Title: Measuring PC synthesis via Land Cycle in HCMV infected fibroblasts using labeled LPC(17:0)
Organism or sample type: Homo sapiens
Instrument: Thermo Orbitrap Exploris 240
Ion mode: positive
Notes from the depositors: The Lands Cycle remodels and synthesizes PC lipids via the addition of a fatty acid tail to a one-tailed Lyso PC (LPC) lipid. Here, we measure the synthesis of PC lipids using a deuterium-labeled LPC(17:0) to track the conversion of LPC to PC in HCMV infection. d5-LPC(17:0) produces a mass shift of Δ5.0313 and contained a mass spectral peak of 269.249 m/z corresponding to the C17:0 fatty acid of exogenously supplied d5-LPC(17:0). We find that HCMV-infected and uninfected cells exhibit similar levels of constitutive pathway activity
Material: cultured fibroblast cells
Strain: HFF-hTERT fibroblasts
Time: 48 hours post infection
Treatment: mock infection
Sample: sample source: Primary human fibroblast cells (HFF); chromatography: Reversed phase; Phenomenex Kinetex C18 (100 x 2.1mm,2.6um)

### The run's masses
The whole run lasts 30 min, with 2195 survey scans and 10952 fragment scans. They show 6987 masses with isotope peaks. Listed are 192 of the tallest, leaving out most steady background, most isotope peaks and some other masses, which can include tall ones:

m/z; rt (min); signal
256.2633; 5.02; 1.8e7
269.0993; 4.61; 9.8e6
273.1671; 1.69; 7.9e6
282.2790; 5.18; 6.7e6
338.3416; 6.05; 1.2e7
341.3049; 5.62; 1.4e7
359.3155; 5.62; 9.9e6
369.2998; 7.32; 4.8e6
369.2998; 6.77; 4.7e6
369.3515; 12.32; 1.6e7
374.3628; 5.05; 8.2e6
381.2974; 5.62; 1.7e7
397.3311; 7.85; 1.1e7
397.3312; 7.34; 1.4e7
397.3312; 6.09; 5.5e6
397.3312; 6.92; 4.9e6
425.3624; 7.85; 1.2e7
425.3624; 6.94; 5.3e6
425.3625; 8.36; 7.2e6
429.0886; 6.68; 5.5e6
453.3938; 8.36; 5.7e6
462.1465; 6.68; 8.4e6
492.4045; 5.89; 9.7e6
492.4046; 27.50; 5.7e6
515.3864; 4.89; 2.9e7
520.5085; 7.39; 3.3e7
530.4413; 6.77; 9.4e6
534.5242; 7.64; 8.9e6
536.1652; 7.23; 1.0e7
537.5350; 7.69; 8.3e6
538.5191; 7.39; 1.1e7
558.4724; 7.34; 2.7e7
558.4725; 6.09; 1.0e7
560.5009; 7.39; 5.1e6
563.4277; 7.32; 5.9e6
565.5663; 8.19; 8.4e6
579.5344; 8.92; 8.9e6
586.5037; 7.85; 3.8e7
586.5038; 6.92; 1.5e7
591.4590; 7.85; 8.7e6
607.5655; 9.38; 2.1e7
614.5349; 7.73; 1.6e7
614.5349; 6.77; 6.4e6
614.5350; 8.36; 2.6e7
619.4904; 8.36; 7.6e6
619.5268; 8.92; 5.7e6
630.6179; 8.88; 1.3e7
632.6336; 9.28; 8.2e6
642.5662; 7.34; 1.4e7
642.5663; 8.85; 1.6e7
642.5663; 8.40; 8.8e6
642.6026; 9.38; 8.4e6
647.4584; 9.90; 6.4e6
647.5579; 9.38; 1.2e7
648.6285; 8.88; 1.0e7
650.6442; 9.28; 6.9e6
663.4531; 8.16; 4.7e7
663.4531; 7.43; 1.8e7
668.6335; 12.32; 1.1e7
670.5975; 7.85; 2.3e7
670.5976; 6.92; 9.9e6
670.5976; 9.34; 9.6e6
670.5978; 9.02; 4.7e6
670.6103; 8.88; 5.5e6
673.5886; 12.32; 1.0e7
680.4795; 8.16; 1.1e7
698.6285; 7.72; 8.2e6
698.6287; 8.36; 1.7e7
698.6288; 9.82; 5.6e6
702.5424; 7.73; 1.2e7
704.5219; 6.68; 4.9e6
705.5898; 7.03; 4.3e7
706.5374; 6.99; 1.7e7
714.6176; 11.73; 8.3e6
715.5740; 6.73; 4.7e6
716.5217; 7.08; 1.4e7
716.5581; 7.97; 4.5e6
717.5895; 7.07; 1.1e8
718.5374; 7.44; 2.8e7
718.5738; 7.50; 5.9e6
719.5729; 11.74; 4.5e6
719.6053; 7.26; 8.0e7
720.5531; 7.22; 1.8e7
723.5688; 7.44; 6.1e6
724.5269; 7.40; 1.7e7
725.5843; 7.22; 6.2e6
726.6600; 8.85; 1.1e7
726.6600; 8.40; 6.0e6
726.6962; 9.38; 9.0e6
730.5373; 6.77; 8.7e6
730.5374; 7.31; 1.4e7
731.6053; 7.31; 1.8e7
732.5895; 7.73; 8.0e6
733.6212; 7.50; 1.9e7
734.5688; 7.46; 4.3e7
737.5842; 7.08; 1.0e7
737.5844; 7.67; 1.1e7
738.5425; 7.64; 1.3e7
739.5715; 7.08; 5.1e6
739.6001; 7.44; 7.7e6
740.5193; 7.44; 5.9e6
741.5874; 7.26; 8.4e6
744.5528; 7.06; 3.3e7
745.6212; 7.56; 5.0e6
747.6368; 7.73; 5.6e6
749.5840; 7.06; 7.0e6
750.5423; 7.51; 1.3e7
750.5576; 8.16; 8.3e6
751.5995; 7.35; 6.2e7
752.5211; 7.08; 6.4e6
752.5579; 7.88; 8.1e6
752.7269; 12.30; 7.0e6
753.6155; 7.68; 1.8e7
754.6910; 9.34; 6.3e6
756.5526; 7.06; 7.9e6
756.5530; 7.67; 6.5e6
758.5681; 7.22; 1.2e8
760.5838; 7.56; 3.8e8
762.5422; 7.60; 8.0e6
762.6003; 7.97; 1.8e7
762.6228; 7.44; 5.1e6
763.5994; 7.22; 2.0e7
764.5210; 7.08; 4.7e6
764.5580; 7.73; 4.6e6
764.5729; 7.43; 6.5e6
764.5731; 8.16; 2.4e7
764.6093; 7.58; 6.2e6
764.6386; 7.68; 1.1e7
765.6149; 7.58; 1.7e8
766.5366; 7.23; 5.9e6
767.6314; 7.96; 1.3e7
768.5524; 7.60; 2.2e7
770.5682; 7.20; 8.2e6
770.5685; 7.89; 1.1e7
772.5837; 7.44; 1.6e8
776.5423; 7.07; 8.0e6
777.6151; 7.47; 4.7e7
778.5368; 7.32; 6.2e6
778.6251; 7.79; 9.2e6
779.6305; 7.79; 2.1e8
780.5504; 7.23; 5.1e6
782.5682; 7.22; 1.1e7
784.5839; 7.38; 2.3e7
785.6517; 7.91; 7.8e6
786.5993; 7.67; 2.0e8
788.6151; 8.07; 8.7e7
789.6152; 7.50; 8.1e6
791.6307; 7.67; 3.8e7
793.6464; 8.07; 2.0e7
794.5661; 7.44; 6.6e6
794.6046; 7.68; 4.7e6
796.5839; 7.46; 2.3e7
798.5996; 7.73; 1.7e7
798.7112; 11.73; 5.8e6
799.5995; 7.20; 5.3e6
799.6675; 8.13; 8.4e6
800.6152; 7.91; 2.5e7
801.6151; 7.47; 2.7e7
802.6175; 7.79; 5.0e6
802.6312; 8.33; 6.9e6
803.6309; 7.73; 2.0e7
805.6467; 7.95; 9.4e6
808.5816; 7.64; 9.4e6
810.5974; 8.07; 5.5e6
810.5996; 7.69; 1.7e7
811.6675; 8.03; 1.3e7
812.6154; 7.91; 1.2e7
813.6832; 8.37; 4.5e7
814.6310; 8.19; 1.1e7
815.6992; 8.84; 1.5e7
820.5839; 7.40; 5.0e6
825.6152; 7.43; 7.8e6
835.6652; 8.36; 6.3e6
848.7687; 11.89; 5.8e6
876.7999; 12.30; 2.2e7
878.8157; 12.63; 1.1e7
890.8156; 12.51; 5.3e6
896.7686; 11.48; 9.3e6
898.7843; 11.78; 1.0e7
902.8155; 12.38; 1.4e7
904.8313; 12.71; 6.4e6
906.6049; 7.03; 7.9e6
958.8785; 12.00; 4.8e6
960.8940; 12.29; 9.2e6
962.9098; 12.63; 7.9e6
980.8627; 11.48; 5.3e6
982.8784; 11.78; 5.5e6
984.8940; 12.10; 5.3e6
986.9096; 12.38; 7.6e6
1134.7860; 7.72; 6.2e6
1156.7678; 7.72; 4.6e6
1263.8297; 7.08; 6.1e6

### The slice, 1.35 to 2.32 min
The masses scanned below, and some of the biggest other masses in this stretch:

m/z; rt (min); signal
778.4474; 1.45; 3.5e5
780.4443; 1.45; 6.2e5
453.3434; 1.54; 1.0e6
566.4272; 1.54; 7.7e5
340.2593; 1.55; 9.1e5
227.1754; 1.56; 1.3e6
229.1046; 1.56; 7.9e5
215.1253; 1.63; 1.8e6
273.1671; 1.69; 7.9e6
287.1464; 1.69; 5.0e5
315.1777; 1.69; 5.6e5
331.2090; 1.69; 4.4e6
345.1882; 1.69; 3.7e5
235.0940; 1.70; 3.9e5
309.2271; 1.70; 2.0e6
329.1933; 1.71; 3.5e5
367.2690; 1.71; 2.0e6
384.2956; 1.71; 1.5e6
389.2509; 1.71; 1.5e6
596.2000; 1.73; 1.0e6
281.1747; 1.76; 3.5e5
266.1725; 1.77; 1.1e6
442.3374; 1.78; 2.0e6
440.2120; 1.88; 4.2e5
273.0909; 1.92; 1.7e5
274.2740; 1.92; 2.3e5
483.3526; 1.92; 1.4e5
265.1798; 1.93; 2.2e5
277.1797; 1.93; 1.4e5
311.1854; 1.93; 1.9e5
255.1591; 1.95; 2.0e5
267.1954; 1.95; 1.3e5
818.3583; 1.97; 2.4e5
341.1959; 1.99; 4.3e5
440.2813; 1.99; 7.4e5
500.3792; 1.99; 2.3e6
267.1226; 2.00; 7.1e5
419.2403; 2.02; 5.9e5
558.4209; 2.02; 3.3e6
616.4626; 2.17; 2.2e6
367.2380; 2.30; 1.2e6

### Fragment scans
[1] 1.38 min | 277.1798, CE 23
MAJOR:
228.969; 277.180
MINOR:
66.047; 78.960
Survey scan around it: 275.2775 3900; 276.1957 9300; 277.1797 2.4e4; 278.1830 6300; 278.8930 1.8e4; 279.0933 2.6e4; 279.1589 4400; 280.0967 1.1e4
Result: Ion formula probably C17H25O3+. This scan alone may not settle the call.

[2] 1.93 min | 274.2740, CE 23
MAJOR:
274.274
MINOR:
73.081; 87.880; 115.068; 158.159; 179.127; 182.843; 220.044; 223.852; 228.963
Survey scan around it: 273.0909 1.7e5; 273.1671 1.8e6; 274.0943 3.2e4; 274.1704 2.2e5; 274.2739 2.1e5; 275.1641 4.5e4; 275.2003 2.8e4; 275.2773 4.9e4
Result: Ion formula probably C16H36NO2+. The spectrum may be mixed.

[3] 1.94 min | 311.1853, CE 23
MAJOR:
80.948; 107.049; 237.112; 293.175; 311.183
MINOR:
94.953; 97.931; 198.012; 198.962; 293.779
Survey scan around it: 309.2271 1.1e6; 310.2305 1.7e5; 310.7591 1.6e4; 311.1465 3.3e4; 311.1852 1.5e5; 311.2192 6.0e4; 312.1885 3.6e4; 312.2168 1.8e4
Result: Ion formula probably C17H27O5+. Another ion of the same compound would help confirm this. Confidence 0.79.
Peaks:
  311.183: precursor
  293.175: C17H25O4+ (H2O lost)
  237.112: C13H17O4+ (C4H10O lost)
  107.049: C7H7O+

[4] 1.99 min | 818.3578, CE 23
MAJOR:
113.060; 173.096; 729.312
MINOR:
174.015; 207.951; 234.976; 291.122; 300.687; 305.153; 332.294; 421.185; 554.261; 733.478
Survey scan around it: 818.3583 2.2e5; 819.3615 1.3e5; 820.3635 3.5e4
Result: Ion formula probably C41H56NO16+. Confidence 0.57.
Peaks:
  729.312: C38H49O14+ (C3H7NO2 lost)
  421.185: C22H29O8+
  291.122: C16H19O5+
  173.096: C12H13O+
  113.060: C6H9O2+

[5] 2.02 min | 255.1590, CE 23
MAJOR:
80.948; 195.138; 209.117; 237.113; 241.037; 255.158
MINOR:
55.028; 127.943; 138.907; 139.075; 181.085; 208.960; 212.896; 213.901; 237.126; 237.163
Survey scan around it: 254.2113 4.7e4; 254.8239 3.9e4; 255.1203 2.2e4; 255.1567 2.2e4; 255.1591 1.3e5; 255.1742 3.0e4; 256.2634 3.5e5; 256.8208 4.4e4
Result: Ion formula probably C14H23O4+. This spectrum alone may not be enough to confirm it. The spectrum may be mixed.

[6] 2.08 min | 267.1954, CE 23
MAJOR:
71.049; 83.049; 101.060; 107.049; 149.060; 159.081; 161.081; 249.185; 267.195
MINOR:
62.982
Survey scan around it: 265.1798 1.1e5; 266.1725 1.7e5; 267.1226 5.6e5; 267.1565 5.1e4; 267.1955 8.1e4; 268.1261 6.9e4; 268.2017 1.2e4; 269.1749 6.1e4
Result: Ion formula probably C16H27O3+. Confidence 0.85. The spectrum may be mixed.
Peaks:
  267.195: precursor
  249.185: C16H25O2+ (H2O lost)
  107.049: C7H7O+
  101.060: C5H9O2+
  83.049: C5H7O+
  71.049: C4H7O+

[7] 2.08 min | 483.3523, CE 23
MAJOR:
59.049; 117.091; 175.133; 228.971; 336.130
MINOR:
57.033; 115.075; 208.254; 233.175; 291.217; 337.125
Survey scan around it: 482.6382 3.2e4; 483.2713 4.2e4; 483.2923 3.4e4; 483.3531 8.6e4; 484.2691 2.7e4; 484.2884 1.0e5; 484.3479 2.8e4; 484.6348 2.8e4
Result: Formula C24H50O9, ion [M+H]+. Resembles PPG (8) (CC(O)COC(C)COC(C)COC(C)COC(C)COC(C)COC(C)COC(C)CO) but not peak for peak; possibly an isomer. Compound class: Organooxygen compounds.
Peaks:
  233.175: C12H25O4+
  175.133: C9H19O3+
  117.091: C6H13O2+
  115.075: C6H11O2+
  59.049: C3H7O+
  57.033: C3H5O+

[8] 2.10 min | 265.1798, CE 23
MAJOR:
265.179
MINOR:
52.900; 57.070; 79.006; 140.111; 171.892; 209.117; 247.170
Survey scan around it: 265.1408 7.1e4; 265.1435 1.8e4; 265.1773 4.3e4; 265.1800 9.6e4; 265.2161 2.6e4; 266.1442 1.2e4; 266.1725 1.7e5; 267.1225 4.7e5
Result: C16H25O3+; most likely C16H24O3 as [M+H]+. No structure assigned. Confidence 0.81. The spectrum may be mixed.
Peaks:
  265.179: precursor
  247.170: C16H23O2+ (H2O lost)
  209.117: C12H17O3+ (C4H8 lost)
  57.070: C4H9+

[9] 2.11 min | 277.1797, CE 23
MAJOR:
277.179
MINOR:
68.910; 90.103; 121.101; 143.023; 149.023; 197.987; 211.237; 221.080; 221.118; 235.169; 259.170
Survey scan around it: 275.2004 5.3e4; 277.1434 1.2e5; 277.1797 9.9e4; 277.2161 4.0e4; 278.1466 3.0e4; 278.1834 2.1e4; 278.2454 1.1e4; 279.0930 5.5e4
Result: Composition C17H25O3+; not identified further. The spectrum may be mixed.

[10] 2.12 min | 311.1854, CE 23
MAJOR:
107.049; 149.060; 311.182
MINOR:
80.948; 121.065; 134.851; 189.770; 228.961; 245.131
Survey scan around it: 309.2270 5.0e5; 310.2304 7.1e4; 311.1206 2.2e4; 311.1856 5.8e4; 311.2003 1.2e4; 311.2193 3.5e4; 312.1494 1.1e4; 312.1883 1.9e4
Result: Ion formula probably C17H27O5+. Another ion of the same compound would help confirm this. Confidence 0.69. The spectrum may be mixed.
Peaks:
  311.182: precursor
  149.060: C9H9O2+
  121.065: C8H9O+
  107.049: C7H7O+

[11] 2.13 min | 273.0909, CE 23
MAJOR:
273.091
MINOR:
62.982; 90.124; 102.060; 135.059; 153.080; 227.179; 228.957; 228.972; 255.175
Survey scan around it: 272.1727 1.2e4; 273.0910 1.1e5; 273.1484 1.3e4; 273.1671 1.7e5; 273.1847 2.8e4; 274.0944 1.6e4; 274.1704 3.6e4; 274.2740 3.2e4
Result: Ion formula probably C19H13O2+. This scan alone may not settle the call. The spectrum may be mixed.

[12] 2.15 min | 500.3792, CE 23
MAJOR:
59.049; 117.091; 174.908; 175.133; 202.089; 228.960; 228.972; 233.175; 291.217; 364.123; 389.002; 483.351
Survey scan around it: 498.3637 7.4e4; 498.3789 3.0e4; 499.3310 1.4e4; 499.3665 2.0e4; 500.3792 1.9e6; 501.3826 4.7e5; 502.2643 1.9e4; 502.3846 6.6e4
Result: Elutes with scan 7, and together they fit one molecule, C24H50O9, as [M+H]+ there and [M+NH4]+ here. [M+NH4]+ of C24H50O9: PPG (8), CC(O)COC(C)COC(C)COC(C)COC(C)COC(C)COC(C)COC(C)CO. Confidence 0.91. Likely class: Organooxygen compounds.
Peaks:
  483.351: C24H51O9+ (NH3 lost)
  233.175: C12H25O4+
  175.133: C9H19O3+
  117.091: C6H13O2+
  59.049: C3H7O+
Chance of each structure for C24H50O9 [M+NH4]+:
  0.91 PPG (8), CC(O)COC(C)COC(C)COC(C)COC(C)COC(C)COC(C)COC(C)CO
  0.09 something else

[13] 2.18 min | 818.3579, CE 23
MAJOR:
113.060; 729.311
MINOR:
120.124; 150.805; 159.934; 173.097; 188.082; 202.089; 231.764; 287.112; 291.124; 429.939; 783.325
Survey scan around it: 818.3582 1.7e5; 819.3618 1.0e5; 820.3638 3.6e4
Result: Ion formula probably C41H56NO16+. Confidence 0.57.
Peaks:
  729.311: C38H49O14+ (C3H7NO2 lost)
  287.112: C13H19O7+
  173.097: C12H13O+
  113.060: C6H9O2+

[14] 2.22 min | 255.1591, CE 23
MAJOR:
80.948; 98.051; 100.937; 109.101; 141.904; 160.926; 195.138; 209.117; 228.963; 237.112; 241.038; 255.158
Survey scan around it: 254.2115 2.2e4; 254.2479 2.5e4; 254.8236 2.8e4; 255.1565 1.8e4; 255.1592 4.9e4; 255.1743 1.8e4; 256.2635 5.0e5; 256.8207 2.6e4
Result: Ion formula probably C14H23O4+. This spectrum alone may not be enough to confirm it. The spectrum may be mixed.

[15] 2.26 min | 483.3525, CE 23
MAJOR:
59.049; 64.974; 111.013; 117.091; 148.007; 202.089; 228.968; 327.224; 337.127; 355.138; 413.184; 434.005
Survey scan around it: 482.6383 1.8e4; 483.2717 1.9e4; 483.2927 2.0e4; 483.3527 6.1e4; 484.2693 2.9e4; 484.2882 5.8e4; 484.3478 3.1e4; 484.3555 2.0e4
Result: Comes out with scan 12, and the two masses fit one molecule, C24H50O9, as [M+NH4]+ there and [M+H]+ here. The ion is then C24H51O9+.

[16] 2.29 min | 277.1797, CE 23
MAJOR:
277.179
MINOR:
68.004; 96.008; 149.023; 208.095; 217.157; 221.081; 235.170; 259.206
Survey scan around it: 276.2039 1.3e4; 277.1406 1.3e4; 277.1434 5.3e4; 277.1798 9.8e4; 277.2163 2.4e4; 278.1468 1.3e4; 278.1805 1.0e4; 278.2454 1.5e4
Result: Composition C17H25O3+; not identified further. This scan alone may not settle the call. The spectrum may be mixed.

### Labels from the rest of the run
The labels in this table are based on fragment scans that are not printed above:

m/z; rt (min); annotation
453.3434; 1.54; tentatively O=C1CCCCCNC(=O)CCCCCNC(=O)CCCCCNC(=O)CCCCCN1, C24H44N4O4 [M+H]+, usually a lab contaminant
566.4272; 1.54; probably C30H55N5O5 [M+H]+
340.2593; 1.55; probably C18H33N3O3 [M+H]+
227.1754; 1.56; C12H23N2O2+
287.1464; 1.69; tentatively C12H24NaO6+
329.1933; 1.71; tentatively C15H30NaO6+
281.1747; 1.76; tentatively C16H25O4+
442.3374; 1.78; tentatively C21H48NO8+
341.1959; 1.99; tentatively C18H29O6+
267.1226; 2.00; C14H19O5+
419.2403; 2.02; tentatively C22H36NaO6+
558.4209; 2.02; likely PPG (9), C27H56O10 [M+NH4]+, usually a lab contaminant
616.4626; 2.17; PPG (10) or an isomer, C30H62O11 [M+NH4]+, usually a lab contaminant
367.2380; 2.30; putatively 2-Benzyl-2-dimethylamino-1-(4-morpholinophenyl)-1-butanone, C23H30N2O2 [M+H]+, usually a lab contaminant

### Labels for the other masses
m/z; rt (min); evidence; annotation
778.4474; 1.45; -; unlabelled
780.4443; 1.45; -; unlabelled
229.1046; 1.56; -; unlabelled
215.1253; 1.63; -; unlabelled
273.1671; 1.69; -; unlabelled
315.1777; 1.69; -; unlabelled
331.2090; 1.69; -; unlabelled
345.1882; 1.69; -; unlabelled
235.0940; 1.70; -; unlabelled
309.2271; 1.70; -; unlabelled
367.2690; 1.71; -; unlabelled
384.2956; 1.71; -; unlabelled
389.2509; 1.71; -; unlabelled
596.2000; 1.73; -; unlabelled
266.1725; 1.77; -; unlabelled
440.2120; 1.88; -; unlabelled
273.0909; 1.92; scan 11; tentatively C19H13O2+ (the spectrum may be mixed)
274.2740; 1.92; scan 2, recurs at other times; tentatively C16H36NO2+ (the spectrum may be mixed) (perhaps background, or a peak's tail)
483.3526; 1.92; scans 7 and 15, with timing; probably [M+H]+ of the molecule that gives 500.3792 (PPG (8)), usually a lab contaminant
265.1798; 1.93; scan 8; probably C16H24O3 [M+H]+ (the spectrum may be mixed)
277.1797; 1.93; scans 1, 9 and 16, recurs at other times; tentatively C17H25O3+ (perhaps background, or a peak's tail)
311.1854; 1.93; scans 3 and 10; tentatively C17H27O5+
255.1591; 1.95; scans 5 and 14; tentatively C14H23O4+ (the spectrum may be mixed)
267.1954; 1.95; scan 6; tentatively C16H27O3+ (the spectrum may be mixed)
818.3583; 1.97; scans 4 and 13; tentatively C41H56NO16+
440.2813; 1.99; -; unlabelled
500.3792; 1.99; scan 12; PPG (8), C24H50O9 [M+NH4]+, usually a lab contaminant

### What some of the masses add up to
- At 1.99 min, 2 masses probably come from one molecule, PPG (8) (C24H50O9), usually a lab contaminant: 500.3792 [M+NH4]+ and 483.3526 [M+H]+.